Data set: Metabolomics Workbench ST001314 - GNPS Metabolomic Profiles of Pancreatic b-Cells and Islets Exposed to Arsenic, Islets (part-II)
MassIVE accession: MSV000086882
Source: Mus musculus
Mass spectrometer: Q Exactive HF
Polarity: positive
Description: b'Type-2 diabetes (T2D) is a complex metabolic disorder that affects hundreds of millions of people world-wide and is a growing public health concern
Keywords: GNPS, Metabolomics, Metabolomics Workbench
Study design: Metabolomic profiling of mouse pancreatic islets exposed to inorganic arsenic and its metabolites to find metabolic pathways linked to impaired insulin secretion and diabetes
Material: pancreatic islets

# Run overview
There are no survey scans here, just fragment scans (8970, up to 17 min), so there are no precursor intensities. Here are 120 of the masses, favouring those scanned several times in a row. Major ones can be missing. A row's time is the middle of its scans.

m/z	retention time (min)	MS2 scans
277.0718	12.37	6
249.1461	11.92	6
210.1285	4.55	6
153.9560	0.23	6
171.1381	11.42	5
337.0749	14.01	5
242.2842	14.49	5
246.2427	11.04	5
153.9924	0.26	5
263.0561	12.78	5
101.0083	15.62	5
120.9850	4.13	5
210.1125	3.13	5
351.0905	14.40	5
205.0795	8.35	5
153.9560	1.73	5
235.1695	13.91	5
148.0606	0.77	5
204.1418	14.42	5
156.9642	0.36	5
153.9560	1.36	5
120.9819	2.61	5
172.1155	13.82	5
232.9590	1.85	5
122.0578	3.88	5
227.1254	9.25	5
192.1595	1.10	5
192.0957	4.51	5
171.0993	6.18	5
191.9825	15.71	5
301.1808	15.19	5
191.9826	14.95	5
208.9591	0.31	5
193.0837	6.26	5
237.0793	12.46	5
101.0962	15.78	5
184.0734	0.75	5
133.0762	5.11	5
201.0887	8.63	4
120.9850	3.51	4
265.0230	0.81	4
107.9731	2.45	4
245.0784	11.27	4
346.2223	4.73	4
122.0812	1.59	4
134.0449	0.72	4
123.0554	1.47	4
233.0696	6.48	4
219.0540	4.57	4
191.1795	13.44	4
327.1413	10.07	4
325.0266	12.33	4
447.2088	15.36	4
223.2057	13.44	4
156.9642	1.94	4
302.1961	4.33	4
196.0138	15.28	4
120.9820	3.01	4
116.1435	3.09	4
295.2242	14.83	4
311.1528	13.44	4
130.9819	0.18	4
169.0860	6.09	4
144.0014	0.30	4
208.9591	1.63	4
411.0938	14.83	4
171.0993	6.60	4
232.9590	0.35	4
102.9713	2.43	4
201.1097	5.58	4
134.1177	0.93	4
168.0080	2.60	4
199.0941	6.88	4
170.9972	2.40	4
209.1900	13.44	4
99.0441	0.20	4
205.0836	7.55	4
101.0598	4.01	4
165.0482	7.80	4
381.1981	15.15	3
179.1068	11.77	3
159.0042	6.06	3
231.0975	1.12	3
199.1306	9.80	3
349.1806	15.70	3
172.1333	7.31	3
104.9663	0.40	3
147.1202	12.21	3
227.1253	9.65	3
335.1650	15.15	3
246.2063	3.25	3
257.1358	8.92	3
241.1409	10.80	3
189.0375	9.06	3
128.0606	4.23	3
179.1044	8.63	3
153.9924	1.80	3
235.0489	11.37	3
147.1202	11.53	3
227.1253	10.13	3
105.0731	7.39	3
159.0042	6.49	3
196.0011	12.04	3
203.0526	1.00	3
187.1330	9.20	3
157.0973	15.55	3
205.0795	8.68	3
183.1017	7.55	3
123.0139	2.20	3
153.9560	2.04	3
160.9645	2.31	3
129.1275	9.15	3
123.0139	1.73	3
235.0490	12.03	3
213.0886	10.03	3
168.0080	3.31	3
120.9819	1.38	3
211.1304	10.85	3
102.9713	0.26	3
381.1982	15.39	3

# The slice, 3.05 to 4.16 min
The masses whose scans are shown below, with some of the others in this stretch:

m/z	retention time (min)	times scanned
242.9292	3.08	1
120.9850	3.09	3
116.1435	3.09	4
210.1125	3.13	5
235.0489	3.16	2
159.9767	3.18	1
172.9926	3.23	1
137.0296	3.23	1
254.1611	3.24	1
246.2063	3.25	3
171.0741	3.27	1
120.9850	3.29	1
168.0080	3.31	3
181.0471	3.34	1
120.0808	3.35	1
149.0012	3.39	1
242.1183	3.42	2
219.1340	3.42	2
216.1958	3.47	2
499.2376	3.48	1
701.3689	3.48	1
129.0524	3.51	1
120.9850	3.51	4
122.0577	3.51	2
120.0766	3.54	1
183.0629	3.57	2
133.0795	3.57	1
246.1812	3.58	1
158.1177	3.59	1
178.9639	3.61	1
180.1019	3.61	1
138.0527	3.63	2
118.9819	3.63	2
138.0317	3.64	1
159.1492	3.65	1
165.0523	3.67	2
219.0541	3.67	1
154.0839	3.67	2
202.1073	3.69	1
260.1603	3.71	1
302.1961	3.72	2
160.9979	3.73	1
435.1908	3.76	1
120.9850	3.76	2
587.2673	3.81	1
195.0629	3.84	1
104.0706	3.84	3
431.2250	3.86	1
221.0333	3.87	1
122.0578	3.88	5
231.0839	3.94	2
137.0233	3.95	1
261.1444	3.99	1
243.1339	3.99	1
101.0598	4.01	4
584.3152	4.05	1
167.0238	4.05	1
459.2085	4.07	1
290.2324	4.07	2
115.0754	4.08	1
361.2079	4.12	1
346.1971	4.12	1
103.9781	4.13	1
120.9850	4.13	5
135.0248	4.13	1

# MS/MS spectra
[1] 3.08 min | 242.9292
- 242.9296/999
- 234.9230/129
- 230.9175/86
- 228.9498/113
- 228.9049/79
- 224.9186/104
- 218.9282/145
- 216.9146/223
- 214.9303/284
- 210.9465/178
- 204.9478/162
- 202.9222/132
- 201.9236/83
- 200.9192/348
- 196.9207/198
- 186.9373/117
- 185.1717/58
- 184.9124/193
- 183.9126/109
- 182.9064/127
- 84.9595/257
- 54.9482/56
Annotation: Likely inorganic or metal-containing ion.

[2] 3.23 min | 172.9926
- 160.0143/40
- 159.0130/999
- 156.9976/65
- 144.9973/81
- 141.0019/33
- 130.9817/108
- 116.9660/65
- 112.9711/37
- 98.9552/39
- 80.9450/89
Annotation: Likely inorganic or metal-containing ion.

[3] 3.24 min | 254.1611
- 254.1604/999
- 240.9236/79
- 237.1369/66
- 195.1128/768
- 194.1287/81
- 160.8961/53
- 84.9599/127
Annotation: Tentatively Verpacamide A, NC(N)=NCCCC1NC(=O)C2CCCN2C1=O or a related isomer (C11H19N5O2, [M+H]+). Class: Carboxylic acids and derivatives.

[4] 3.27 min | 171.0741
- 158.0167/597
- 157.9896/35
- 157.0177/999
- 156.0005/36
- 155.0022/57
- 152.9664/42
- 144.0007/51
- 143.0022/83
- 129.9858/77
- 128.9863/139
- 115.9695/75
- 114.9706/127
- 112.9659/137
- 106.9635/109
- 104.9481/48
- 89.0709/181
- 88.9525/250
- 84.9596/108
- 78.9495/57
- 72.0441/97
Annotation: No confident match or formula.

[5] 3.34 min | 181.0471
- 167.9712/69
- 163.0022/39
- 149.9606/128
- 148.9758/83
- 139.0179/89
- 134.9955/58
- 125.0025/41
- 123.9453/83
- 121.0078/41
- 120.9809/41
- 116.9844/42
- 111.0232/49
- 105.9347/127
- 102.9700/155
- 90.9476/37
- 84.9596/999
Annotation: Best ion formula, uncertain: C7H10NaO4+. Another ion of the same compound would help confirm this. Some main peaks are unassigned, so the spectrum may be mixed.

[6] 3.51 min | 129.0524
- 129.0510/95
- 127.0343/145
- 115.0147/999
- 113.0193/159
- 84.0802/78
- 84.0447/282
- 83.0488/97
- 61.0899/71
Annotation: Probably not a sample metabolite as such: magnesium adduct ion, MgC6H10Na+.

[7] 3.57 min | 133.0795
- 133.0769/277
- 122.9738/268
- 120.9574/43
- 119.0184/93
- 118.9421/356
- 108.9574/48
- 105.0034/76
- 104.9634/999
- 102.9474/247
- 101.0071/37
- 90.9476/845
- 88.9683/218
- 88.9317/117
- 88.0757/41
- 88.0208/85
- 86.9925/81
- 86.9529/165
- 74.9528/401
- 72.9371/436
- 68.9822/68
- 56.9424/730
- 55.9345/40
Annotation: Likely inorganic or metal-containing ion.

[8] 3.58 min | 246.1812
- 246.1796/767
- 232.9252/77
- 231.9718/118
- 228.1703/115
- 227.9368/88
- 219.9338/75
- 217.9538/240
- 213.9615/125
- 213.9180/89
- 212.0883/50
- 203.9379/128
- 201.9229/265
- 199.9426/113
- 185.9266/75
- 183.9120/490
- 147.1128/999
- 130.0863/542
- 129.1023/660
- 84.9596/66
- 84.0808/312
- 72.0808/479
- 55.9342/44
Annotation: Peaks explained: 147.1128 C6H15N2O2+, 130.0863 C6H12NO2+, 129.1023 C6H13N2O+, 72.0808 C4H10N+. Likely formula C11H23N3O3 ([M+H]+, ion C11H24N3O3+).
Structure candidates for C11H23N3O3 [M+H]+, most likely first:
Valyllysine, CC(C)C(N)C(=O)NC(CCCCN)C(=O)O (44%)
other (56%)

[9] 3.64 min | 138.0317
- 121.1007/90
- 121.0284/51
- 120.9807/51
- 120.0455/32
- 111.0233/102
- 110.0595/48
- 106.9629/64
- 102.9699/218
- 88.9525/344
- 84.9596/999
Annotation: Probably not a sample metabolite as such: calcium adduct ion, CaCH10N2O3+.

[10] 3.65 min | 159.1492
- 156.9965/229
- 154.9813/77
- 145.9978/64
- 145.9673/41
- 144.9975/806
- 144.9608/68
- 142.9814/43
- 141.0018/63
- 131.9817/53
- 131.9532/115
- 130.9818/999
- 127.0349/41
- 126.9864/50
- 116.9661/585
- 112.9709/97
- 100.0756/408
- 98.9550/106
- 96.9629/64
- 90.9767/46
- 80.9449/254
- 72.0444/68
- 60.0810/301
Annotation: Mass differences fit C3H9N to 100.0756. Best ion formula, uncertain: C8H19N2O+.

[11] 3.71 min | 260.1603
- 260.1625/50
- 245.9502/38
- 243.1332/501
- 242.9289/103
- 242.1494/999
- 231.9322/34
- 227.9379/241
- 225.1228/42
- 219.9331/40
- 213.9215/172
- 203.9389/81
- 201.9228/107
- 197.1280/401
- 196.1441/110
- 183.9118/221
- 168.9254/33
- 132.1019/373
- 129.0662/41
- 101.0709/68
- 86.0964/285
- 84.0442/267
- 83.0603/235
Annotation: Likely formula C11H21N3O4 ([M+H]+, ion C11H22N3O4+).

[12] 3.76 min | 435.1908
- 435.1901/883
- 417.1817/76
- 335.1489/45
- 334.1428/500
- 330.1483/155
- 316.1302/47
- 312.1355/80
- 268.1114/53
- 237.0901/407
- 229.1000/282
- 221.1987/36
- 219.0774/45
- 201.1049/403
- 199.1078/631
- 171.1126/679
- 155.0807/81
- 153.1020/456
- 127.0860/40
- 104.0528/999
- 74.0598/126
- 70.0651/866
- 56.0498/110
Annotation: Likely formula C17H30N4O7S ([M+H]+, ion C17H31N4O7S+).
Structure candidates for C17H30N4O7S [M+H]+, most likely first:
CSCCC(NC(=O)C1CCCN1C(=O)C(N)C(C)O)C(=O)NC(CO)C(=O)O (in silico) (22%)
other (78%)

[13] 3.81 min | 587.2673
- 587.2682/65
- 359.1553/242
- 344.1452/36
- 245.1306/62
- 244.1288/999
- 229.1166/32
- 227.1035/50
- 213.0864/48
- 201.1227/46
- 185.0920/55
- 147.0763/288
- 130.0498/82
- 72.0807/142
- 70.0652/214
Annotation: Likely formula C24H38N6O11 ([M+H]+, ion C24H39N6O11+).
Structure candidates for C24H38N6O11 [M+H]+, most likely first:
CC(C)C(N)C(=O)NC(CCC(=O)O)C(=O)NC(CC(=O)O)C(=O)N1CCCC1C(=O)NC(CCC(N)=O)C(=O)O (in silico) (13%)
other (87%)

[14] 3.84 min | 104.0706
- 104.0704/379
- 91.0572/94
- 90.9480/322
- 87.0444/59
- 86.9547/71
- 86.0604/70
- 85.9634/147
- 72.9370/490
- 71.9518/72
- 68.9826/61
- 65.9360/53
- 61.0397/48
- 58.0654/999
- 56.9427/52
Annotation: Likely formula C4H9NO2 ([M+H]+, ion C4H10NO2+).
Structure candidates for C4H9NO2 [M+H]+, most likely first:
2-aminobutyric acid, CCC(N)C(=O)O (50%)
Dimethylglycine, CN(C)CC(=O)O (5%)
other (45%)

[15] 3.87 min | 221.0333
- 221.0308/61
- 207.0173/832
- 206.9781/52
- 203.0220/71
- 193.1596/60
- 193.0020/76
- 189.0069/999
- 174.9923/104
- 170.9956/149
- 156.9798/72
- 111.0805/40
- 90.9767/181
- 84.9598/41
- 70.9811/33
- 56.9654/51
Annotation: Likely metal adduct ion.

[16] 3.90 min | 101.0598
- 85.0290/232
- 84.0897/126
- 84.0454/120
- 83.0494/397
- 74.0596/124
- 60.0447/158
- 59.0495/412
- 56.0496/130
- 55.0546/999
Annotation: Mass differences fit H2O to 83.0494, C2H2O to 59.0495, CH2O2 to 55.0546. Tentatively 5-valerolactone, O=C1CCCCO1 or a related isomer (C5H8O2, [M+H]+).
Structure candidates for C5H8O2 [M+H]+, most likely first:
5-valerolactone, O=C1CCCCO1 (30%)
Gamma-Valerolactone, CC1CCC(=O)O1 (6%)
4-pentenoic acid, C=CCCC(=O)O (4%)
other (60%)

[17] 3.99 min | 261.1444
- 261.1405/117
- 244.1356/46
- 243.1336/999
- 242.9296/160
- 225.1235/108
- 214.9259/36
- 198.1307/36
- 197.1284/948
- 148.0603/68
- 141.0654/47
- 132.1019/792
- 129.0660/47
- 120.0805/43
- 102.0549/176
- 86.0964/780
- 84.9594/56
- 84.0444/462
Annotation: Likely formula C11H20N2O5 ([M+H]+, ion C11H21N2O5+).
Structure candidates for C11H20N2O5 [M+H]+, most likely first:
glutamylisoleucine, CCC(C)C(NC(=O)C(N)CCC(=O)O)C(=O)O (43%)
Glu-Leu, CC(C)CC(NC(=O)C(N)CCC(=O)O)C(=O)O (3%)
gamma-Glu-Ile, CCC(C)C(NC(=O)CCC(N)C(=O)O)C(=O)O (3%)
other (51%)

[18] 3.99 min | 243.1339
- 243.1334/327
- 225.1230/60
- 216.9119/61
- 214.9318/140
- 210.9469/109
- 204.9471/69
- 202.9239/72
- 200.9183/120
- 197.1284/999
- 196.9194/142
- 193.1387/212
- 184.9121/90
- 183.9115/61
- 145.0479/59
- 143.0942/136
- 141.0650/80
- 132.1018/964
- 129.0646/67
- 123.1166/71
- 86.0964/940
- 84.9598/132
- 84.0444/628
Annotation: Appears at about the same time as scan 17, and the two masses fit one molecule, C11H20N2O5, as [M+H]+ there and [M+H-H2O]+ here. That would make the ion C11H19N2O4+.
Structure candidates, most likely first:
Pyroglutamylleucine, CC(C)CC(NC(=O)C1CCC(=O)N1)C(=O)O as [M+H]+ (22%)
CC(C)CC1NC(=O)C(CCC(=O)O)NC1=O as [M+H]+ (11%)
Glu-Leu, CC(C)CC(NC(=O)C(N)CCC(=O)O)C(=O)O as [M+H-H2O]+ (6%)
PyroglutamylIsoleucine, CCC(C)C(NC(=O)C1CCC(=O)N1)C(=O)O as [M+H]+ (4%)
other (57%)

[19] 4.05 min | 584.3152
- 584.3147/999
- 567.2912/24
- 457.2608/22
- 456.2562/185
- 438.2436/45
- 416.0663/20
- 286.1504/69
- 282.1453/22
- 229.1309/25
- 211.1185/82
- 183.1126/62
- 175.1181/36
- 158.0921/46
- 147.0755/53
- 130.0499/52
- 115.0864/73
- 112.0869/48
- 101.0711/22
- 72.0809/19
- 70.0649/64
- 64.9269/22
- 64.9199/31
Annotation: Likely formula C24H41N9O8 ([M+H]+, ion C24H42N9O8+).
Structure candidates for C24H41N9O8 [M+H]+, most likely first:
CC(NC(=O)C(NC(=O)C1CCC(=O)N1)C(C)C)C(=O)NC(CCCNC(=N)N)C(=O)NC(CCC(N)=O)C(=O)O (in silico) (15%)
other (85%)

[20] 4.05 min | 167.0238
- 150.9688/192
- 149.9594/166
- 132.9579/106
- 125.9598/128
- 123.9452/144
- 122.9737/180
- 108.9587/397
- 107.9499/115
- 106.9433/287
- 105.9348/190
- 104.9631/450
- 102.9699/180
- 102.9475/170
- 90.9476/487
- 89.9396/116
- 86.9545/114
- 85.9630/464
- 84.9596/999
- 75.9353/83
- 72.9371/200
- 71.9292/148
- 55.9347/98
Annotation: Likely inorganic or metal-containing ion.

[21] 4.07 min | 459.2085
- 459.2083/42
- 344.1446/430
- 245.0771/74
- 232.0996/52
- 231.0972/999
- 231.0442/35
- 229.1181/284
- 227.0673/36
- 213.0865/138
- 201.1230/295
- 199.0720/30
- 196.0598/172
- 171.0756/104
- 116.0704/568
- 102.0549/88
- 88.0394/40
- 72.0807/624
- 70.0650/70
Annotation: Likely formula C19H30N4O9 ([M+H]+, ion C19H31N4O9+).
Structure candidates for C19H30N4O9 [M+H]+, most likely first:
CC(C)C(N)C(=O)NC(CCC(=O)O)C(=O)NC(CC(=O)O)C(=O)N1CCCC1C(=O)O (in silico) (22%)
other (78%)

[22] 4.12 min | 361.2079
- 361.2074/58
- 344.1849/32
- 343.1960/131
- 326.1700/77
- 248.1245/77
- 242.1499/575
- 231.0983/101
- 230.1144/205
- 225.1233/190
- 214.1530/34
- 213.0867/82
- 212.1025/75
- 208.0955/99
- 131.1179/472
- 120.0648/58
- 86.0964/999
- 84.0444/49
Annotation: Likely formula C15H28N4O6 ([M+H]+, ion C15H29N4O6+).
Structure candidates for C15H28N4O6 [M+H]+, most likely first:
Ile-Gln-Thr, CCC(C)C(N)C(=O)NC(CCC(N)=O)C(=O)NC(C(=O)O)C(C)O (24%)
Leu-Gln-Thr, CC(C)CC(N)C(=O)NC(CCC(N)=O)C(=O)NC(C(=O)O)C(C)O (7%)
other (69%)

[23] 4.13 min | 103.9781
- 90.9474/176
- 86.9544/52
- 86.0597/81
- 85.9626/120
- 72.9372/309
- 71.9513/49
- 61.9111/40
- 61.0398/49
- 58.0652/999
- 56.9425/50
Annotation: Unassigned.

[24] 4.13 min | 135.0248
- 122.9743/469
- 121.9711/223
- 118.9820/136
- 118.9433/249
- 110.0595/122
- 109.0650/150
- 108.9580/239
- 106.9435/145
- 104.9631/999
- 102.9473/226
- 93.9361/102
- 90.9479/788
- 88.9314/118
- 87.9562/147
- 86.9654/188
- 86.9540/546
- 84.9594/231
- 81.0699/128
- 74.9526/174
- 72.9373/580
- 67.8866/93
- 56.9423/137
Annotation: Likely inorganic or metal-containing ion.

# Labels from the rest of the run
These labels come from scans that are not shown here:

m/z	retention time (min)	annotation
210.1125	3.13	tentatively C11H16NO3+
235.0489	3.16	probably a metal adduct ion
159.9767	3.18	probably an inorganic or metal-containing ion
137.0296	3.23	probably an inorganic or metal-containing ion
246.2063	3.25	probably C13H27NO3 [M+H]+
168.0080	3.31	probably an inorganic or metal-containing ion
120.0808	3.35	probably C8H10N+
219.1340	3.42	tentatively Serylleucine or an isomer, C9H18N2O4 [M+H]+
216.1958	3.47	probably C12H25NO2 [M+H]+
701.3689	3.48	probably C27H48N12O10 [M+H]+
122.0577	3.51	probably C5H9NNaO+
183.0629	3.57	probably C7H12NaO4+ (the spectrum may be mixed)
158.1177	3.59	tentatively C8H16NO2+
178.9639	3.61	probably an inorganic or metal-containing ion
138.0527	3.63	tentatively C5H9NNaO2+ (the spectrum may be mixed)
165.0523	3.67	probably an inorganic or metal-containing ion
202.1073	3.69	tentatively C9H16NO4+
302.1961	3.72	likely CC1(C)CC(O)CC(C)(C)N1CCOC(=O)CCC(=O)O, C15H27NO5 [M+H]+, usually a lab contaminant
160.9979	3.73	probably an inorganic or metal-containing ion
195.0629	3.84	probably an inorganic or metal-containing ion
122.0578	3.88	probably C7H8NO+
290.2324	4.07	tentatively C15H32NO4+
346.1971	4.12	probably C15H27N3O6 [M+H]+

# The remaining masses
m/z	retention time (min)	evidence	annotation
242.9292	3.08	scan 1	probably an inorganic or metal-containing ion
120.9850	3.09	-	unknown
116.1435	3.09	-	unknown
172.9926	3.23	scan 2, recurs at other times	probably an inorganic or metal-containing ion (perhaps background, or a peak's tail)
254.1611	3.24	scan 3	tentatively Verpacamide A or an isomer, C11H19N5O2 [M+H]+
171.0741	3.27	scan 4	unknown
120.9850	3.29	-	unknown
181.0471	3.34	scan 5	tentatively C7H10NaO4+ (the spectrum may be mixed)
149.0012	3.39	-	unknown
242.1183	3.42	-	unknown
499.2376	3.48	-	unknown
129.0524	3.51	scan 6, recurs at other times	probably a magnesium adduct ion (perhaps background, or a peak's tail)
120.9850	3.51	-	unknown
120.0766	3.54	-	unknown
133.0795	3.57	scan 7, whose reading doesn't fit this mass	unknown
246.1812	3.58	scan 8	probably C11H23N3O3 [M+H]+
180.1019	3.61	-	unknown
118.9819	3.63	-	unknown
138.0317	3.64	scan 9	probably a calcium adduct ion
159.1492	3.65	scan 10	tentatively C8H19N2O+
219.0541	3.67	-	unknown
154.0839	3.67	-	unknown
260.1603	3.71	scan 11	probably C11H21N3O4 [M+H]+
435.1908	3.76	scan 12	probably C17H30N4O7S [M+H]+
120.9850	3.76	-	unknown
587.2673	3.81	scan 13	probably C24H38N6O11 [M+H]+
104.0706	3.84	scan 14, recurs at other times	probably C4H9NO2 [M+H]+ (perhaps background, or a peak's tail)
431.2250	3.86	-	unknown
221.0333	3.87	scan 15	probably a metal adduct ion
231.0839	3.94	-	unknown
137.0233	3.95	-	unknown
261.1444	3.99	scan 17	probably C11H20N2O5 [M+H]+
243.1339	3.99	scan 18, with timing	probably [M+H-H2O]+ of the molecule that gives 261.1444 (C11H20N2O5)
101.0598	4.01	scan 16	tentatively 5-valerolactone or an isomer, C5H8O2 [M+H]+
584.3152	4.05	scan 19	probably C24H41N9O8 [M+H]+
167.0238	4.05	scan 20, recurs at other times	probably an inorganic or metal-containing ion (perhaps background, or a peak's tail)
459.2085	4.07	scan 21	probably C19H30N4O9 [M+H]+
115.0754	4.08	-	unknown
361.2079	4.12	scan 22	probably C15H28N4O6 [M+H]+
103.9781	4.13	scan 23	unknown
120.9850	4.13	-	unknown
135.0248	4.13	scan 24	probably an inorganic or metal-containing ion

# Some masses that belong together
- At 3.99 min, 2 masses probably come from one molecule, C11H20N2O5: 261.1444 [M+H]+ and 243.1339 [M+H-H2O]+.